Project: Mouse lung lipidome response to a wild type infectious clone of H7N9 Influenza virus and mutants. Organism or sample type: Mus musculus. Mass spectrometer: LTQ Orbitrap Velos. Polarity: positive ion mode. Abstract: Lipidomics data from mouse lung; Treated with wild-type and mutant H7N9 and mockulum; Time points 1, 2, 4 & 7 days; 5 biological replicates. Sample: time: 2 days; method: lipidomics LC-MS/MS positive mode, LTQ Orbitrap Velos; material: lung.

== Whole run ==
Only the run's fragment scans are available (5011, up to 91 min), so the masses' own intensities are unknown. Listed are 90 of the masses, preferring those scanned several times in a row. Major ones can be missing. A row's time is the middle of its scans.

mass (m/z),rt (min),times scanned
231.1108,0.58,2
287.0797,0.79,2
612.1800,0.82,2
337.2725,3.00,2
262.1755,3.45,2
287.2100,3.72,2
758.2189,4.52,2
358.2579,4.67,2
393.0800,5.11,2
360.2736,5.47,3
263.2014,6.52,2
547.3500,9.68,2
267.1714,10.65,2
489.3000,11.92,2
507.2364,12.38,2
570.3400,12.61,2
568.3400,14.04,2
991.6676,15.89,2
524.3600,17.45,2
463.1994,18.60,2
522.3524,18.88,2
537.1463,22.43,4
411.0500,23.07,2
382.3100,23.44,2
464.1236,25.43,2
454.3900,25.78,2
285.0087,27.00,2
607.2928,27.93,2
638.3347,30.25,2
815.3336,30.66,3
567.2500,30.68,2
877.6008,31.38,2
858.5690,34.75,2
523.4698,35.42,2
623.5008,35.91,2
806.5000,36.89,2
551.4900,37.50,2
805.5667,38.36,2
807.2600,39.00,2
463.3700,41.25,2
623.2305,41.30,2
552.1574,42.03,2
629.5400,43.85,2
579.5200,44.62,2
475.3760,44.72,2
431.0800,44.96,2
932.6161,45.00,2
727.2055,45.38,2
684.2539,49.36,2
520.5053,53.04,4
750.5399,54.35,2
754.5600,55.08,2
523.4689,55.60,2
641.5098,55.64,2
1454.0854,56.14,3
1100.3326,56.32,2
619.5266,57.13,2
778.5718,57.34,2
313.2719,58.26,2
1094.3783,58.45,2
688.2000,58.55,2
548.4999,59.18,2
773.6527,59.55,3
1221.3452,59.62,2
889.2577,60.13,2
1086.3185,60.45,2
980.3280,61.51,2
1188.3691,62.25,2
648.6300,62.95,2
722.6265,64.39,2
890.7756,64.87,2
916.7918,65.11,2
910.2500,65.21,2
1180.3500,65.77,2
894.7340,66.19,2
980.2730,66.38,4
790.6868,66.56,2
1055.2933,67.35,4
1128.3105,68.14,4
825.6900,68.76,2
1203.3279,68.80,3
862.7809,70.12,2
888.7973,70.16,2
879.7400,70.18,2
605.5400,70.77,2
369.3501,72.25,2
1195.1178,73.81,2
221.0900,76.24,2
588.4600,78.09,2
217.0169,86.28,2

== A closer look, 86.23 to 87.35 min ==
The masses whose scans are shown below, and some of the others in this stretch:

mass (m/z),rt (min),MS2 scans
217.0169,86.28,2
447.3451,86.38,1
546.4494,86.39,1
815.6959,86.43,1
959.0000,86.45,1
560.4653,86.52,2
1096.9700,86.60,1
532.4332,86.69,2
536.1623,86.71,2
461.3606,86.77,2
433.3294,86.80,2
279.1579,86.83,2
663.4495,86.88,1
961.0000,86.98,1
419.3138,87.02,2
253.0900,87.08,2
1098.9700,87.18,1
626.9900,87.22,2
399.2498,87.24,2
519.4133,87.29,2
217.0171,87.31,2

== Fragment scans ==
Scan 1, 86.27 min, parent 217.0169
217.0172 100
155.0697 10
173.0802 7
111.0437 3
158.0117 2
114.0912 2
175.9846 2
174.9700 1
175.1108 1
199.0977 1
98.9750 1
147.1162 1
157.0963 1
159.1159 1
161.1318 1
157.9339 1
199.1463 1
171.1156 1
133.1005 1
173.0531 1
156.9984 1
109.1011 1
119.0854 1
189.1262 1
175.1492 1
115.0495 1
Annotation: Losses from the precursor: C3H6 to 174.9700. By mass alone: 111.0437 C6H7O2+. No formula scored well. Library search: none.

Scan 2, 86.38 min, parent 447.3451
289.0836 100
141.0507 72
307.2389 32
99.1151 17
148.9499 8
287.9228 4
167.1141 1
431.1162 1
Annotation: Ion formula probably C28H47O4+. A better scan would help confirm this. Some main peaks are unassigned, so the spectrum may be mixed.

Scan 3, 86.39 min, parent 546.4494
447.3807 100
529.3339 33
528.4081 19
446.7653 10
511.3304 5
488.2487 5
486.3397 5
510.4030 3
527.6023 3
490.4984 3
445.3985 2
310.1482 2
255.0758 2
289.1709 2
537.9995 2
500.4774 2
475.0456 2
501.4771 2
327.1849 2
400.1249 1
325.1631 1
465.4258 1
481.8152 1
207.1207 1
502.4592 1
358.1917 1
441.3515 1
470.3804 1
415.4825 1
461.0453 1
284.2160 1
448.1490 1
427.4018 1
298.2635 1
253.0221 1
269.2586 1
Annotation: Ion formula probably C34H60NO4+. A better scan would help confirm this.
Peak formulas, by exact mass: 447.3807 = C29H51O3+ (C5H9NO lost)

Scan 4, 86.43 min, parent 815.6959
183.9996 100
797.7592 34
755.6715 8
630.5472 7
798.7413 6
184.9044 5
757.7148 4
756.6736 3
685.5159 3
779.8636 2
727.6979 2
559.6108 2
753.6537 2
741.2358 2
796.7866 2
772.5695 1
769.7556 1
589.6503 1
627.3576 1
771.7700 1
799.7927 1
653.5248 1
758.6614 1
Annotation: Ion formula probably C47H96N2O6P+. A better scan would help confirm this.
Peak formulas, by exact mass: 183.9996 = C3H7NO6P+

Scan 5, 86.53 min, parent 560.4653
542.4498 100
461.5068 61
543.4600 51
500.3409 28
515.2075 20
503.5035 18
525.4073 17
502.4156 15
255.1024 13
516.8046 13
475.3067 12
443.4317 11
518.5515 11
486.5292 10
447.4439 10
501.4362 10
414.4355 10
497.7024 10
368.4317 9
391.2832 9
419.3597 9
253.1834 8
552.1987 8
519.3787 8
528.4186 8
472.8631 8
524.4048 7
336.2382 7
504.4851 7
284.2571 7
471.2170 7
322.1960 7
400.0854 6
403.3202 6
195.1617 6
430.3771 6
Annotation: Ion formula probably C35H62NO4+.

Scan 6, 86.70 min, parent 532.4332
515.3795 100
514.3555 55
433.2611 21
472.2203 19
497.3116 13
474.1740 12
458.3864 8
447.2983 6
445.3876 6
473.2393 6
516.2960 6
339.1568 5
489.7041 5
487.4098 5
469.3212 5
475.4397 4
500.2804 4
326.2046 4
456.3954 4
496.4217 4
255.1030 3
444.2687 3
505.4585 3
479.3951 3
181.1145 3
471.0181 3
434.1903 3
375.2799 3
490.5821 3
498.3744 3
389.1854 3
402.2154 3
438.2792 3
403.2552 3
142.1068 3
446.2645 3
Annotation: Ion formula probably C33H58NO4+. A better scan would help confirm this. Some main peaks are unassigned, so the spectrum may be mixed.

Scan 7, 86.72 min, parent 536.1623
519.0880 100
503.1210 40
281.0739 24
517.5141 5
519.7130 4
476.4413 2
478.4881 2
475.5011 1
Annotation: Reads as siloxane background ion. A better scan would help confirm this.

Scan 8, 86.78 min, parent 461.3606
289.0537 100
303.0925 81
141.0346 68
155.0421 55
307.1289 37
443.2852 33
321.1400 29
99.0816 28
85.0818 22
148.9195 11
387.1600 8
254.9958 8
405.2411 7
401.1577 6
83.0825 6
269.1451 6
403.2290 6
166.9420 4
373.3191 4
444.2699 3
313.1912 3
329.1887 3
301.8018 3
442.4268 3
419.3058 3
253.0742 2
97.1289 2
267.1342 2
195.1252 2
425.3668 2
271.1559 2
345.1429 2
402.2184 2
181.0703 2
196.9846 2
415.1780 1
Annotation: The ion is C29H49O4+. A better scan would help confirm this. Some main peaks are unassigned, so the spectrum may be mixed.

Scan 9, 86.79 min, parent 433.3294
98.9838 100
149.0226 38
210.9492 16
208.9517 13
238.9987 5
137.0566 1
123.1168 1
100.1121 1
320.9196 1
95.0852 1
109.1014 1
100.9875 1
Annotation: Ion formula probably C27H45O4+. Some main peaks are unassigned, so the spectrum may be mixed.

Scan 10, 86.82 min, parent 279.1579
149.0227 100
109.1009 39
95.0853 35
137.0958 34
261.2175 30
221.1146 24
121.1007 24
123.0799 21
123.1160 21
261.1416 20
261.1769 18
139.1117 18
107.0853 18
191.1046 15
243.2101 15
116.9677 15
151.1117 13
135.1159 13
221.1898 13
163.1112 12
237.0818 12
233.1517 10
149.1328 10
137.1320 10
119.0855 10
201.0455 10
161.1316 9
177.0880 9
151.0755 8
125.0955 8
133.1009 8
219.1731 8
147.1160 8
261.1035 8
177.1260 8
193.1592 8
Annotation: C16H23O4+; most likely C16H22O4 as [M+H]+. No structure assigned.
Peak formulas, by exact mass: 95.0853 = C7H11+; 107.0853 = C8H11+; 109.1009 = C8H13+; 119.0855 = C9H11+; 121.1007 = C9H13+; 123.0799 = C8H11O+; 123.1160 = C9H15+; 125.0955 = C8H13O+; 133.1009 = C10H13+; 135.1159 = C10H15+; 137.0958 = C9H13O+; 137.1320 = C10H17+; 139.1117 = C9H15O+; 147.1160 = C11H15+; 149.0227 = C8H5O3+; 149.1328 = C11H17+; 151.0755 = C9H11O2+; 151.1117 = C10H15O+; 161.1316 = C12H17+; 163.1112 = C11H15O+; 177.1260 = C12H17O+

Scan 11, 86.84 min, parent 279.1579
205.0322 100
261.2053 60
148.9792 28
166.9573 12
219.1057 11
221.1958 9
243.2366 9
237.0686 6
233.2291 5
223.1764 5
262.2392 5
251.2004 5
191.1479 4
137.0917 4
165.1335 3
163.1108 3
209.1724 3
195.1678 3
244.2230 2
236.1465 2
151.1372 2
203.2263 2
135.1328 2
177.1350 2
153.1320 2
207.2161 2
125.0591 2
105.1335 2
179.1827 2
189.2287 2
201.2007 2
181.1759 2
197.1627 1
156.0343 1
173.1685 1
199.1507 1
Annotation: The ion is C16H23O4+. A better scan would help confirm this. Some main peaks are unassigned, so the spectrum may be mixed.

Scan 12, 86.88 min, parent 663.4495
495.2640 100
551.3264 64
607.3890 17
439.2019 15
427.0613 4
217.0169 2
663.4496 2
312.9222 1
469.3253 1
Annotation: [M+H]+ of C42H63O4P, probably Tris(2,4-di-tert-butylphenyl)phosphate, CC(C)(C)c1ccc(OP(=O)(Oc2ccc(C(C)(C)C)cc2C(C)(C)C)Oc2ccc(C(C)(C)C)cc2C(C)(C)C)c(C(C)(C)C)c1.
Peak formulas, by exact mass: 439.2019 = C26H32O4P+; 495.2640 = C30H40O4P+; 551.3264 = C34H48O4P+; 607.3890 = C38H56O4P+ (C4H8 lost); 663.4496 = precursor
Structure candidates for C42H63O4P [M+H]+, most likely first: Tris(2,4-di-tert-butylphenyl)phosphate, CC(C)(C)c1ccc(OP(=O)(Oc2ccc(C(C)(C)C)cc2C(C)(C)C)Oc2ccc(C(C)(C)C)cc2C(C)(C)C)c(C(C)(C)C)c1: 0.80; tris(3,5-ditert-butylphenyl) phosphate, CC(C)(C)c1cc(OP(=O)(Oc2cc(C(C)(C)C)cc(C(C)(C)C)c2)Oc2cc(C(C)(C)C)cc(C(C)(C)C)c2)cc(C(C)(C)C)c1: 0.04; something else: 0.16

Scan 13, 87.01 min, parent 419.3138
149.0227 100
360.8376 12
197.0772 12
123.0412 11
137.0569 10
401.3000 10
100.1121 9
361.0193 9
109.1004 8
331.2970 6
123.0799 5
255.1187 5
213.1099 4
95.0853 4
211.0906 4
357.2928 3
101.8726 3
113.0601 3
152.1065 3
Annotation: The ion is C26H43O4+. A better scan would help confirm this.
Peak formulas, by exact mass: 95.0853 = C7H11+; 109.1004 = C8H13+; 123.0799 = C8H11O+; 149.0227 = C8H5O3+; 331.2970 = C23H39O+ (C3H4O3 lost)

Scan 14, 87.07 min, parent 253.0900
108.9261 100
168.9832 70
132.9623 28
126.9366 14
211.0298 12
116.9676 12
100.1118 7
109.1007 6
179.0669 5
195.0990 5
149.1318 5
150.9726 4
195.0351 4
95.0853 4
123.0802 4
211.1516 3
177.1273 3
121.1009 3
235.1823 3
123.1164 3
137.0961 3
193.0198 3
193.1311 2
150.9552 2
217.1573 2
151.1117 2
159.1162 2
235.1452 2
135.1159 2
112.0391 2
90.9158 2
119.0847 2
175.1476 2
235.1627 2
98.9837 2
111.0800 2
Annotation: By mass alone: 149.1318 C11H17+, 109.1007 C8H13+. No formula scored well. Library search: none.

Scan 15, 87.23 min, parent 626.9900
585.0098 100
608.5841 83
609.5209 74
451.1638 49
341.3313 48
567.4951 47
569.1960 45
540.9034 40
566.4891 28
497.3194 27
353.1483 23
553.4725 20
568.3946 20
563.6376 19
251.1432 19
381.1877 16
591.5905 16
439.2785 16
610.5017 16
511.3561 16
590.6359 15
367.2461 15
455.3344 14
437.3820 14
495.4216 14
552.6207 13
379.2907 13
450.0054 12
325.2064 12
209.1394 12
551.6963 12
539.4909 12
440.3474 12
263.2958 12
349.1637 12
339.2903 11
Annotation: Reads as inorganic or metal-containing ion. A better scan would help confirm this.

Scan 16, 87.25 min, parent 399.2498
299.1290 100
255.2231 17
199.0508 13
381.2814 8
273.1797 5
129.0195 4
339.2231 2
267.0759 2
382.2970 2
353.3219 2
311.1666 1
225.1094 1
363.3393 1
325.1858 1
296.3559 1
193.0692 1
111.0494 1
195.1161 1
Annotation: The ion is C18H40O7P+. A better scan would help confirm this. Some main peaks are unassigned, so the spectrum may be mixed.

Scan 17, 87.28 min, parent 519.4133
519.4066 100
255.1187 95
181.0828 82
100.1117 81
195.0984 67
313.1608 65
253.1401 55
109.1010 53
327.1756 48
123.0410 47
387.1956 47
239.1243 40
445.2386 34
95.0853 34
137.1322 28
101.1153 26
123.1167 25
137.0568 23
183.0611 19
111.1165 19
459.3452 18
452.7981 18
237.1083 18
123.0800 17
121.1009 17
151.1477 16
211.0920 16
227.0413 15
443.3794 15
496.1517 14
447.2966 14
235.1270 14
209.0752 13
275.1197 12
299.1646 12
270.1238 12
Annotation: Ion formula probably C31H55N2O4+. A better scan would help confirm this.

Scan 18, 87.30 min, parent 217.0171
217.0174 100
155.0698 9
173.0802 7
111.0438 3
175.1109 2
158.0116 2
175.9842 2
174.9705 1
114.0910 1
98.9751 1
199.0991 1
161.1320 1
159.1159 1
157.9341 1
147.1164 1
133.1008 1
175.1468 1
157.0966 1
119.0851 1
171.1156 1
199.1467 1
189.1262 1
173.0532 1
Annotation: Losses from the precursor: C3H6 to 174.9705. By mass alone: 111.0438 C6H7O2+. No formula scored well. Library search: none.

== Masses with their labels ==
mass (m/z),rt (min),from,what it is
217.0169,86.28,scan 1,no label
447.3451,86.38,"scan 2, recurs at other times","tentatively C28H47O4+ (the spectrum may be mixed) (perhaps background, or a peak's tail)"
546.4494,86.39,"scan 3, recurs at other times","tentatively C34H60NO4+ (perhaps background, or a peak's tail)"
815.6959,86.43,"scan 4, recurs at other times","tentatively C47H96N2O6P+ (perhaps background, or a peak's tail)"
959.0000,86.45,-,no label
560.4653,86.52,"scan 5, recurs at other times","tentatively C35H62NO4+ (perhaps background, or a peak's tail)"
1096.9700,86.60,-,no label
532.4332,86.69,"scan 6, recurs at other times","tentatively C33H58NO4+ (the spectrum may be mixed) (perhaps background, or a peak's tail)"
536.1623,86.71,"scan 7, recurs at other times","probably a siloxane background ion (perhaps background, or a peak's tail)"
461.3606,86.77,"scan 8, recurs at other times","probably C29H49O4+ (the spectrum may be mixed) (perhaps background, or a peak's tail)"
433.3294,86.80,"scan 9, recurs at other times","tentatively C27H45O4+ (the spectrum may be mixed) (perhaps background, or a peak's tail)"
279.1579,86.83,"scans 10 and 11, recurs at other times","probably C16H22O4 [M+H]+ (perhaps background, or a peak's tail)"
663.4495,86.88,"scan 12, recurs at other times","likely Tris(2,4-di-tert-butylphenyl)phosphate, C42H63O4P [M+H]+, usually a lab contaminant (perhaps background, or a peak's tail)"
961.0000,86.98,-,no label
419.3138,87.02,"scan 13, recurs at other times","probably C26H43O4+ (perhaps background, or a peak's tail)"
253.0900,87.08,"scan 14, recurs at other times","no label (perhaps background, or a peak's tail)"
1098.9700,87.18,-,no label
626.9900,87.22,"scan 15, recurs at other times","probably an inorganic or metal-containing ion (perhaps background, or a peak's tail)"
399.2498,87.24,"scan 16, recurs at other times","probably C18H40O7P+ (the spectrum may be mixed) (perhaps background, or a peak's tail)"
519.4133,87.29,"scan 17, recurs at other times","tentatively C31H55N2O4+ (perhaps background, or a peak's tail)"
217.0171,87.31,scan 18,no label